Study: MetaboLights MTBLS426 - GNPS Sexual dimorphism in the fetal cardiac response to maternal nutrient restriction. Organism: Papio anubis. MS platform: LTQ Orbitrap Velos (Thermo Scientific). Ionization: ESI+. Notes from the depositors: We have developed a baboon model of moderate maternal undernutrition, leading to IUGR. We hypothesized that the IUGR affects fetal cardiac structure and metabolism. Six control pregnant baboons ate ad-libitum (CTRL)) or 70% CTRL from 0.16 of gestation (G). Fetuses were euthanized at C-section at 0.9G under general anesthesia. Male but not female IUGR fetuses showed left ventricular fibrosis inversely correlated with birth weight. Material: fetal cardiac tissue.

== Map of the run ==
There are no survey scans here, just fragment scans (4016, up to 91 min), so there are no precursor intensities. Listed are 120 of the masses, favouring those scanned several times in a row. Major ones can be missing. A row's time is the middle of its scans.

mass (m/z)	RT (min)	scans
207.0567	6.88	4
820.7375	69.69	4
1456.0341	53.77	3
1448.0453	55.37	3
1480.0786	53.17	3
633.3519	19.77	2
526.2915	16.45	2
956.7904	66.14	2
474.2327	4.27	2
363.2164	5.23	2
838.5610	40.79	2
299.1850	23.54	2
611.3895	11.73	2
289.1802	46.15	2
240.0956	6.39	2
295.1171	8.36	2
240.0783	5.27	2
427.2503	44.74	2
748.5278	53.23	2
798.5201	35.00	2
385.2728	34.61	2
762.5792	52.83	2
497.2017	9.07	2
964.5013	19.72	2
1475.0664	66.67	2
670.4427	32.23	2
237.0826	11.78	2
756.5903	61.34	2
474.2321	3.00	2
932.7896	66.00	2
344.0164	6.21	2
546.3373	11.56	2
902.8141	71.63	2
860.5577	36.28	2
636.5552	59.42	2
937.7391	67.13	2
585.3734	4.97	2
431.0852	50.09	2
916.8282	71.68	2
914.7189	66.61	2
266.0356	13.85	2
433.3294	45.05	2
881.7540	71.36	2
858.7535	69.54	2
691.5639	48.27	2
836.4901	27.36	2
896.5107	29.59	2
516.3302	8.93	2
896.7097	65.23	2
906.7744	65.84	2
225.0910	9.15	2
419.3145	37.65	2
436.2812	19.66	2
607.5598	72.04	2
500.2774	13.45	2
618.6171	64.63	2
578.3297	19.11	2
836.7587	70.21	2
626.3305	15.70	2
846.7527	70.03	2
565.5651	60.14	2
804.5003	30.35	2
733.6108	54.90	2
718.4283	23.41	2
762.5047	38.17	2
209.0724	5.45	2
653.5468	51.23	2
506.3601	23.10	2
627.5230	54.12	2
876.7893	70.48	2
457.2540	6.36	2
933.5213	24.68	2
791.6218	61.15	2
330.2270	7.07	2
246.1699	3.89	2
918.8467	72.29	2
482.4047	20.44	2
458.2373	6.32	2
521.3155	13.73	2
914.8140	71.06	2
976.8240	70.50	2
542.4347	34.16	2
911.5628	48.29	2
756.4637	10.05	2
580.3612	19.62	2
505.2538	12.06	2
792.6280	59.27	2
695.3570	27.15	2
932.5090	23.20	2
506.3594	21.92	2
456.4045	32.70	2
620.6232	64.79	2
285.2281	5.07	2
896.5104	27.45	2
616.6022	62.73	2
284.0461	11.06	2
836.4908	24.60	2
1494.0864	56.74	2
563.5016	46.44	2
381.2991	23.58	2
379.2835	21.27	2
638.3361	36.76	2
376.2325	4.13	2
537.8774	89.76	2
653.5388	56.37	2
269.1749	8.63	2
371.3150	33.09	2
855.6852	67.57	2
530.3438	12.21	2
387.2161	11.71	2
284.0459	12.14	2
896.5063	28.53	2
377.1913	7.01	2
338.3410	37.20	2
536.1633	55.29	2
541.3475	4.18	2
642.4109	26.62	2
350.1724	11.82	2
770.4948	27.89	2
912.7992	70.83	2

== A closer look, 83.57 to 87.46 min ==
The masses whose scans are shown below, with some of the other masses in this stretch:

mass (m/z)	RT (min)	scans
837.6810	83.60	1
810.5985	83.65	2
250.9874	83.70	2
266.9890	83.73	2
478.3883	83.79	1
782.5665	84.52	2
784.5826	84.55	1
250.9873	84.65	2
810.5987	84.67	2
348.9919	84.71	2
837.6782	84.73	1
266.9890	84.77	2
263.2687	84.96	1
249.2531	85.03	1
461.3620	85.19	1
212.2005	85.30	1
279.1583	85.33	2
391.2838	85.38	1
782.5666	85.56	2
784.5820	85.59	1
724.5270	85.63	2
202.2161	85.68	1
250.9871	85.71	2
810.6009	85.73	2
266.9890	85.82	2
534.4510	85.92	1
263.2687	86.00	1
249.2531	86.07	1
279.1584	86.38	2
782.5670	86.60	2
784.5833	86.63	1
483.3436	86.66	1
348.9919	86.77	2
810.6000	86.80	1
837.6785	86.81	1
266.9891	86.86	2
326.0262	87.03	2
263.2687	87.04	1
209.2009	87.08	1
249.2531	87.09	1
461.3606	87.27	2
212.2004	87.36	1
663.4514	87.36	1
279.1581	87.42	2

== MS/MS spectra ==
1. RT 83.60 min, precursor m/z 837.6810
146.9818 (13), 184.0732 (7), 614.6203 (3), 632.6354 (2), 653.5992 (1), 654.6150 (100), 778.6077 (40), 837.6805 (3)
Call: Fragments: 778.6077 C44H86NNaO6P+, 146.9818 C2H5NaO4P+. Likely the lipid SM 42:1;O2 (C47H95N2O6P, [M+Na]+). (p = 0.83)

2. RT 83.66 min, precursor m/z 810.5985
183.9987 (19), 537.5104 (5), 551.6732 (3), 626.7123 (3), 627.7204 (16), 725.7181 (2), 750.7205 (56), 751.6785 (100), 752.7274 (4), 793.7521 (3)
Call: Ion formula probably C46H85NO8P+. Some main peaks are unassigned, so the spectrum may be mixed.

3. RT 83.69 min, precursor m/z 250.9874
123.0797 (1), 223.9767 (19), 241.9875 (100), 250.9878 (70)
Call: Reads as inorganic or metal-containing ion. (p = 0.80)

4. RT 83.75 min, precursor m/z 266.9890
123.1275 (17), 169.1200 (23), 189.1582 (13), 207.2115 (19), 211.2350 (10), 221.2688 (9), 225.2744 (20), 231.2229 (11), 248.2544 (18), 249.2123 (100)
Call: Reads as inorganic or metal-containing ion. This scan alone may not settle the call. (p = 0.78)

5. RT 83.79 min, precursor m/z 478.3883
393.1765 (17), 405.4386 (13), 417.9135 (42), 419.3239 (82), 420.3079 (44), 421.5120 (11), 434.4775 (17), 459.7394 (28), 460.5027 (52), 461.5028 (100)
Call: Ion formula probably C29H52NO4+. This scan alone may not settle the call. Some main peaks are unassigned, so the spectrum may be mixed.

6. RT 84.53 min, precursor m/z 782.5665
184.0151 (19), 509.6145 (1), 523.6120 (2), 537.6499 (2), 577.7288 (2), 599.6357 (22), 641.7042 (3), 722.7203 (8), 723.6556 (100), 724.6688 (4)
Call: Ion formula probably C44H81NO8P+. This scan alone may not settle the call. Some main peaks are unassigned, so the spectrum may be mixed.

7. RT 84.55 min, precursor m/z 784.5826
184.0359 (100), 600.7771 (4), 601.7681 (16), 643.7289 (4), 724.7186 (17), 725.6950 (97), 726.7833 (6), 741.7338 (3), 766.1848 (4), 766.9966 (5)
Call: Likely formula C44H82NO8P ([M+H]+, ion C44H83NO8P+).

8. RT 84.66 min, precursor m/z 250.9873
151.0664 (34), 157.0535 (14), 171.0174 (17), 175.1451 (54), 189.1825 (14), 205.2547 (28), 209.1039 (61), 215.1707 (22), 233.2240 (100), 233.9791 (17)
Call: Reads as inorganic or metal-containing ion. This scan alone may not settle the call. (p = 0.78)

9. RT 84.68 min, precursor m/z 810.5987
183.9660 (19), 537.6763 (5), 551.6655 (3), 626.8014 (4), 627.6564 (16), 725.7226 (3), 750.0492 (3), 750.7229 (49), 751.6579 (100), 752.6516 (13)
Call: Ion formula probably C46H85NO8P+. Some main peaks are unassigned, so the spectrum may be mixed.

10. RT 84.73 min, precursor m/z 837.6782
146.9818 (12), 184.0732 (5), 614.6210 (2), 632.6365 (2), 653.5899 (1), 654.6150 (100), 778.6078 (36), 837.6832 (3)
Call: Likely the lipid SM 42:1;O2 (C47H95N2O6P, [M+Na]+). (p = 0.83)

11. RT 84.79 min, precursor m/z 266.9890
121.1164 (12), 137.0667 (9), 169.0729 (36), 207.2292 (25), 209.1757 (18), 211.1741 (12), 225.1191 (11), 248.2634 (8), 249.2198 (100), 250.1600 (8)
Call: Reads as inorganic or metal-containing ion. This scan alone may not settle the call. (p = 0.78)

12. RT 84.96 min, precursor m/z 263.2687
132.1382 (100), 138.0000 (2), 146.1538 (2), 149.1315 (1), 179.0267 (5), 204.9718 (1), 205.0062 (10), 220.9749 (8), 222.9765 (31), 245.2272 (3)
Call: Ion formula probably C14H35N2O2+. (p = 0.81)

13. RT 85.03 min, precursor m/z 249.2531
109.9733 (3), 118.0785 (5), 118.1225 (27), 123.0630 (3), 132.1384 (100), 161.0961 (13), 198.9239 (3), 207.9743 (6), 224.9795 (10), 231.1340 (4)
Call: Fragments with one fitting formula: 132.1384 C7H18NO+, 118.1225 C6H16NO+.

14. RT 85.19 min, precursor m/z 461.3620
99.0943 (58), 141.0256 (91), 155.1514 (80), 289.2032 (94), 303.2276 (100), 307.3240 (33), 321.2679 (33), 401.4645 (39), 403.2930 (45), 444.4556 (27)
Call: Ion formula probably C29H49O4+. This scan alone may not settle the call. Some main peaks are unassigned, so the spectrum may be mixed.

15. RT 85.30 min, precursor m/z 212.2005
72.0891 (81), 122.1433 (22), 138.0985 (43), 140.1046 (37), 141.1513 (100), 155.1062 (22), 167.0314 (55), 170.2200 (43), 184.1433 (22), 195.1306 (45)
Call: Ion formula probably C13H26NO+. Some main peaks are unassigned, so the spectrum may be mixed.

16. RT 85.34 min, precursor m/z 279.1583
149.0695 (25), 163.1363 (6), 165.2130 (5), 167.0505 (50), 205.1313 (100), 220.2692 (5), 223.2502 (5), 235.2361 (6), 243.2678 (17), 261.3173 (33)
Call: The ion is C16H23O4+. This scan alone may not settle the call. Some main peaks are unassigned, so the spectrum may be mixed.

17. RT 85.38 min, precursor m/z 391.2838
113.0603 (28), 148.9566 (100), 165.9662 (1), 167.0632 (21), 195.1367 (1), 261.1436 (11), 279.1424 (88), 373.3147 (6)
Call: Ion formula probably C24H39O4+. Some main peaks are unassigned, so the spectrum may be mixed.

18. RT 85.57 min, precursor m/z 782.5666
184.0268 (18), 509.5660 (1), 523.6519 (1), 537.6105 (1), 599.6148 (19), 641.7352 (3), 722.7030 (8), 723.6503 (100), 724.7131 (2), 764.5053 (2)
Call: Ion formula probably C44H81NO8P+. Some main peaks are unassigned, so the spectrum may be mixed.

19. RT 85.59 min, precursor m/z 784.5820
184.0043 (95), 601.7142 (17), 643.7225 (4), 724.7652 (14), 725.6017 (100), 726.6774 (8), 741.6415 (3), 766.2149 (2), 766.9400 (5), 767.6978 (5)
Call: Ion formula probably C44H83NO8P+. Some main peaks are unassigned, so the spectrum may be mixed.

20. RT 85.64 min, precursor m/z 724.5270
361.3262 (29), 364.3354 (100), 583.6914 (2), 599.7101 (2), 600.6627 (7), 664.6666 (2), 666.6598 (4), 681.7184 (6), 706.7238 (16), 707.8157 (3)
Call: The ion is C41H75NO7P+. (p = 0.98) Class: Glycerophospholipids. This scan alone may not settle the call.

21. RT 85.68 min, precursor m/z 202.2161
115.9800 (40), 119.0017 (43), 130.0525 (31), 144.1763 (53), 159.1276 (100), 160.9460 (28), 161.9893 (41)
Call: Ion formula probably C12H28NO+. Some main peaks are unassigned, so the spectrum may be mixed.

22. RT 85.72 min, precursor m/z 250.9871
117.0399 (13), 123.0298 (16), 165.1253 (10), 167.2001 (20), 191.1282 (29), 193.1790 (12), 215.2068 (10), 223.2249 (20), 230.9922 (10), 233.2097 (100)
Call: Reads as inorganic or metal-containing ion. This scan alone may not settle the call. (p = 0.78)

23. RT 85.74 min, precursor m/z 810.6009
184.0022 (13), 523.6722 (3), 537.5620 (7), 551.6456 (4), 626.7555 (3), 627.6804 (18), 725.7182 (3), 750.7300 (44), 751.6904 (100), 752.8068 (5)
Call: Ion formula probably C46H85NO8P+. Some main peaks are unassigned, so the spectrum may be mixed.

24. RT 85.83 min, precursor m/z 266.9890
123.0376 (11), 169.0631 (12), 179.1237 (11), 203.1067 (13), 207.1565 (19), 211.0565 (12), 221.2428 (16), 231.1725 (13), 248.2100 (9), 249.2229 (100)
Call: Reads as inorganic or metal-containing ion. This scan alone may not settle the call. (p = 0.78)

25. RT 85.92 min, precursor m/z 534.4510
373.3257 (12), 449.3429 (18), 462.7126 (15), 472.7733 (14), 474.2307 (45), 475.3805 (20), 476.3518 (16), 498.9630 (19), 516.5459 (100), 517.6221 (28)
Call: Precursor loses C3H9N to 475.3805.

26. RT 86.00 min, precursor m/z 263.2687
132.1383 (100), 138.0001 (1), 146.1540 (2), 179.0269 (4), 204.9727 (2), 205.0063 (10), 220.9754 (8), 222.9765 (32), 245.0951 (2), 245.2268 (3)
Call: Ion formula probably C14H35N2O2+. (p = 0.81)

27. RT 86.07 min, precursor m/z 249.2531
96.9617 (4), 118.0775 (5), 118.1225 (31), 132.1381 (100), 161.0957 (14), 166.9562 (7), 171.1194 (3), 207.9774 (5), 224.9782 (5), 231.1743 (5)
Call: Fragments with one fitting formula: 132.1381 C7H18NO+, 118.1225 C6H16NO+.

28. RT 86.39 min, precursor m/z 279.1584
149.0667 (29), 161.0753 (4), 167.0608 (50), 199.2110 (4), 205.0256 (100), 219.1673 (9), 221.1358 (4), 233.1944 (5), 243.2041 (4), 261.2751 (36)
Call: The ion is C16H23O4+. This scan alone may not settle the call. Some main peaks are unassigned, so the spectrum may be mixed.

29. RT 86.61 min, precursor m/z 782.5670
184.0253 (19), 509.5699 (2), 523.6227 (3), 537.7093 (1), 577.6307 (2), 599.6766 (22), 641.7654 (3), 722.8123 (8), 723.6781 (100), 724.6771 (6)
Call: Ion formula probably C44H81NO8P+. Some main peaks are unassigned, so the spectrum may be mixed.

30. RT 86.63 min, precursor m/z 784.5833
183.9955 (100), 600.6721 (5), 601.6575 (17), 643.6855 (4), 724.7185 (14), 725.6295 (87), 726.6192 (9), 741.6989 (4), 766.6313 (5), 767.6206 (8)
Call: Likely the lipid PC 36:3 (C44H82NO8P, [M+H]+).

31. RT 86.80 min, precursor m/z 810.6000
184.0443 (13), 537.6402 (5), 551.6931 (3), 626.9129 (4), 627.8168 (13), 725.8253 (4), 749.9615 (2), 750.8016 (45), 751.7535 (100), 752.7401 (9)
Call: The ion is C46H85NO8P+. Some main peaks are unassigned, so the spectrum may be mixed.

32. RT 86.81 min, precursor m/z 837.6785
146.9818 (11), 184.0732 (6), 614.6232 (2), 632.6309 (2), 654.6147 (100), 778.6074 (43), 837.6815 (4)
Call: Likely the lipid SM 42:1;O2 (C47H95N2O6P, [M+Na]+). (p = 0.83)

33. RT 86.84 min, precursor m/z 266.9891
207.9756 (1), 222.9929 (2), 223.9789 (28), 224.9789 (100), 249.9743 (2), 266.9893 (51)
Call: Reads as inorganic or metal-containing ion. (p = 0.80)

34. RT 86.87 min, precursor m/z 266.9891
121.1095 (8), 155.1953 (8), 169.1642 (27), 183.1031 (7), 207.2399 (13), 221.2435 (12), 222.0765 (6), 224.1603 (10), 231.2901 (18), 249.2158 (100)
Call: Reads as inorganic or metal-containing ion. This scan alone may not settle the call. (p = 0.78)

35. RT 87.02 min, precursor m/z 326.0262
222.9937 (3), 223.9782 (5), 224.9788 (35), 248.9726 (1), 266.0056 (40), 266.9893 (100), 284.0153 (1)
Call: Candidate ion formulas, none certain: C12H12N3O4S2+ 0.49. Precursor loses C2H4O2 to 266.0056.

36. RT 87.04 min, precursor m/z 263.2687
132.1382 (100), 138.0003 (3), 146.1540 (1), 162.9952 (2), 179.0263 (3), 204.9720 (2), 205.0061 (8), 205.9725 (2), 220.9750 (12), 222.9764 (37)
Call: Ion formula probably C14H35N2O2+. (p = 0.81)

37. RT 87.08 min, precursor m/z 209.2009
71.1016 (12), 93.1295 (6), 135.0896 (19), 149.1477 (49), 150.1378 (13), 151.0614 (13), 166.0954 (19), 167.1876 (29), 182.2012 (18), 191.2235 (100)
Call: The ion is C13H25N2+. This scan alone may not settle the call. Some main peaks are unassigned, so the spectrum may be mixed.

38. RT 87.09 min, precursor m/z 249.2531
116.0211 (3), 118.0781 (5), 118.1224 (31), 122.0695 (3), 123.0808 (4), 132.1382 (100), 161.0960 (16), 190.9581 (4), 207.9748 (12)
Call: Fragments with one fitting formula: 132.1382 C7H18NO+, 118.1224 C6H16NO+.

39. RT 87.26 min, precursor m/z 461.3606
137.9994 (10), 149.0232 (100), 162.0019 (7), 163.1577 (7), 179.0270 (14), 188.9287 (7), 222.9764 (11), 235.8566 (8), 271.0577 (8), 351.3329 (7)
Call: Ion formula probably C29H49O4+. This spectrum alone may not be enough to confirm it. (p = 0.62).
Possible structures for C29H48O4 [M+H]+ (probability):
- 1-O-decyl 2-O-undecyl benzene-1,2-dicarboxylate, CCCCCCCCCCCOC(=O)c1ccccc1C(=O)OCCCCCCCCCC (0.08)
- 2-henicosoxycarbonylbenzoic acid, CCCCCCCCCCCCCCCCCCCCCOC(=O)c1ccccc1C(=O)O (0.03)
- other (0.89)

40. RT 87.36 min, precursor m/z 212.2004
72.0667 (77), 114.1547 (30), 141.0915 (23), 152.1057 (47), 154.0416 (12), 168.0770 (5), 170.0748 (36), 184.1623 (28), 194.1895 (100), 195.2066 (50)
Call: Ion formula probably C13H26NO+. Some main peaks are unassigned, so the spectrum may be mixed.

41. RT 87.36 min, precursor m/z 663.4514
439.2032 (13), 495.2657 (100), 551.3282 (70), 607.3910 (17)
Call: Likely Tris(2,4-di-tert-butylphenyl)phosphate, CC(C)(C)c1ccc(OP(=O)(Oc2ccc(C(C)(C)C)cc2C(C)(C)C)Oc2ccc(C(C)(C)C)cc2C(C)(C)C)c(C(C)(C)C)c1 (C42H63O4P, [M+H]+). (p = 0.80). Class: Organic phosphoric acids and derivatives.
Possible structures for C42H63O4P [M+H]+ (probability):
- Tris(2,4-di-tert-butylphenyl)phosphate, CC(C)(C)c1ccc(OP(=O)(Oc2ccc(C(C)(C)C)cc2C(C)(C)C)Oc2ccc(C(C)(C)C)cc2C(C)(C)C)c(C(C)(C)C)c1 (0.80)
- tris(3,5-ditert-butylphenyl) phosphate, CC(C)(C)c1cc(OP(=O)(Oc2cc(C(C)(C)C)cc(C(C)(C)C)c2)Oc2cc(C(C)(C)C)cc(C(C)(C)C)c2)cc(C(C)(C)C)c1 (0.04)
- other (0.16)

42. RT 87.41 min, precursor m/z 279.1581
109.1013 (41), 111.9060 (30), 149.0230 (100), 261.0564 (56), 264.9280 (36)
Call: Assigned ions: 149.0230 C8H5O3+, 109.1013 C8H13+. Likely formula C16H22O4 ([M+H]+, ion C16H23O4+). (p = 0.77). Class: Benzene and substituted derivatives.
Possible structures for C16H22O4 [M+H]+ (probability):
- Dibutyl phthalate, CCCCOC(=O)c1ccccc1C(=O)OCCCC (0.34)
- Octyl hydrogen phthalate, CCCCCCCCOC(=O)c1ccccc1C(=O)O (0.04)
- Diisobutyl phthalate, CC(C)COC(=O)c1ccccc1C(=O)OCC(C)C (0.04)
- other (0.58)

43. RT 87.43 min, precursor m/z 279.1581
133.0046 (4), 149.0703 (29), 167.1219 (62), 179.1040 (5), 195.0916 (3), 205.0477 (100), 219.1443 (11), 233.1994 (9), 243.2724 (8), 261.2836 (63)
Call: The ion is C16H23O4+. This scan alone may not settle the call. Some main peaks are unassigned, so the spectrum may be mixed.

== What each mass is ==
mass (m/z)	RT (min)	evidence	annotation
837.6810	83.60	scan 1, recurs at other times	likely SM 42:1;O2, C47H95N2O6P [M+Na]+ (perhaps background, or a peak's tail)
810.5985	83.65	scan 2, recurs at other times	tentatively C46H85NO8P+ (the spectrum may be mixed) (perhaps background, or a peak's tail)
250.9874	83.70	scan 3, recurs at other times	probably an inorganic or metal-containing ion (perhaps background, or a peak's tail)
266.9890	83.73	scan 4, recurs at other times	probably an inorganic or metal-containing ion (perhaps background, or a peak's tail)
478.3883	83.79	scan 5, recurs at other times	tentatively C29H52NO4+ (the spectrum may be mixed) (perhaps background, or a peak's tail)
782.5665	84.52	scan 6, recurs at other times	tentatively C44H81NO8P+ (the spectrum may be mixed) (perhaps background, or a peak's tail)
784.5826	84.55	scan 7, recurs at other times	probably C44H82NO8P [M+H]+ (perhaps background, or a peak's tail)
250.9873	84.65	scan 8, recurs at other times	probably an inorganic or metal-containing ion (perhaps background, or a peak's tail)
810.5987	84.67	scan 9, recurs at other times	tentatively C46H85NO8P+ (the spectrum may be mixed) (perhaps background, or a peak's tail)
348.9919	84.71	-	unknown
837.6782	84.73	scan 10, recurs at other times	likely SM 42:1;O2, C47H95N2O6P [M+Na]+ (perhaps background, or a peak's tail)
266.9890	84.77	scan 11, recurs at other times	probably an inorganic or metal-containing ion (perhaps background, or a peak's tail)
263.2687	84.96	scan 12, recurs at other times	tentatively C14H35N2O2+ (perhaps background, or a peak's tail)
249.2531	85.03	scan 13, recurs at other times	unknown (perhaps background, or a peak's tail)
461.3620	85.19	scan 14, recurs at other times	tentatively C29H49O4+ (the spectrum may be mixed) (perhaps background, or a peak's tail)
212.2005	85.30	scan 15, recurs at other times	tentatively C13H26NO+ (the spectrum may be mixed) (perhaps background, or a peak's tail)
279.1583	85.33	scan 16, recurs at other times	probably C16H23O4+ (the spectrum may be mixed) (perhaps background, or a peak's tail)
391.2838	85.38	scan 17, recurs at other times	tentatively C24H39O4+ (the spectrum may be mixed) (perhaps background, or a peak's tail)
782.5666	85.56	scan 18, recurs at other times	tentatively C44H81NO8P+ (the spectrum may be mixed) (perhaps background, or a peak's tail)
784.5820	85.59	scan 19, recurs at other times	tentatively C44H83NO8P+ (the spectrum may be mixed) (perhaps background, or a peak's tail)
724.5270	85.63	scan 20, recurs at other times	probably C41H75NO7P+ (perhaps background, or a peak's tail)
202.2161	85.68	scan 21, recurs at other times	tentatively C12H28NO+ (the spectrum may be mixed) (perhaps background, or a peak's tail)
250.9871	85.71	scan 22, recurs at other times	probably an inorganic or metal-containing ion (perhaps background, or a peak's tail)
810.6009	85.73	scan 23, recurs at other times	tentatively C46H85NO8P+ (the spectrum may be mixed) (perhaps background, or a peak's tail)
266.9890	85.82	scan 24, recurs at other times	probably an inorganic or metal-containing ion (perhaps background, or a peak's tail)
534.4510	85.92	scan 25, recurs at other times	unknown (perhaps background, or a peak's tail)
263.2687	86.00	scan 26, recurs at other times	tentatively C14H35N2O2+ (perhaps background, or a peak's tail)
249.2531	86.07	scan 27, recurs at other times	unknown (perhaps background, or a peak's tail)
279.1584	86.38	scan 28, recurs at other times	probably C16H23O4+ (the spectrum may be mixed) (perhaps background, or a peak's tail)
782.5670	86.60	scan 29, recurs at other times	tentatively C44H81NO8P+ (the spectrum may be mixed) (perhaps background, or a peak's tail)
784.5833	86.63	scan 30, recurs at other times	likely PC 36:3, C44H82NO8P [M+H]+ (perhaps background, or a peak's tail)
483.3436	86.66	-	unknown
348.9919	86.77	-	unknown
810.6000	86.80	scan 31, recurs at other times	probably C46H85NO8P+ (the spectrum may be mixed) (perhaps background, or a peak's tail)
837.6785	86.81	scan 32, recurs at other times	likely SM 42:1;O2, C47H95N2O6P [M+Na]+ (perhaps background, or a peak's tail)
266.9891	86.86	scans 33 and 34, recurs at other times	probably an inorganic or metal-containing ion (perhaps background, or a peak's tail)
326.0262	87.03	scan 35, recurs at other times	unknown (perhaps background, or a peak's tail)
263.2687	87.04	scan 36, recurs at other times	tentatively C14H35N2O2+ (perhaps background, or a peak's tail)
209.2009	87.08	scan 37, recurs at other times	probably C13H25N2+ (the spectrum may be mixed) (perhaps background, or a peak's tail)
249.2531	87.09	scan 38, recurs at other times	unknown (perhaps background, or a peak's tail)
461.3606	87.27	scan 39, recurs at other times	tentatively C29H49O4+ (perhaps background, or a peak's tail)
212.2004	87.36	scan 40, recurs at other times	tentatively C13H26NO+ (the spectrum may be mixed) (perhaps background, or a peak's tail)
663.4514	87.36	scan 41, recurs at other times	likely Tris(2,4-di-tert-butylphenyl)phosphate, C42H63O4P [M+H]+, usually a lab contaminant (perhaps background, or a peak's tail)
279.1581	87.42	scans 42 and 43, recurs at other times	probably C16H22O4 [M+H]+ (perhaps background, or a peak's tail)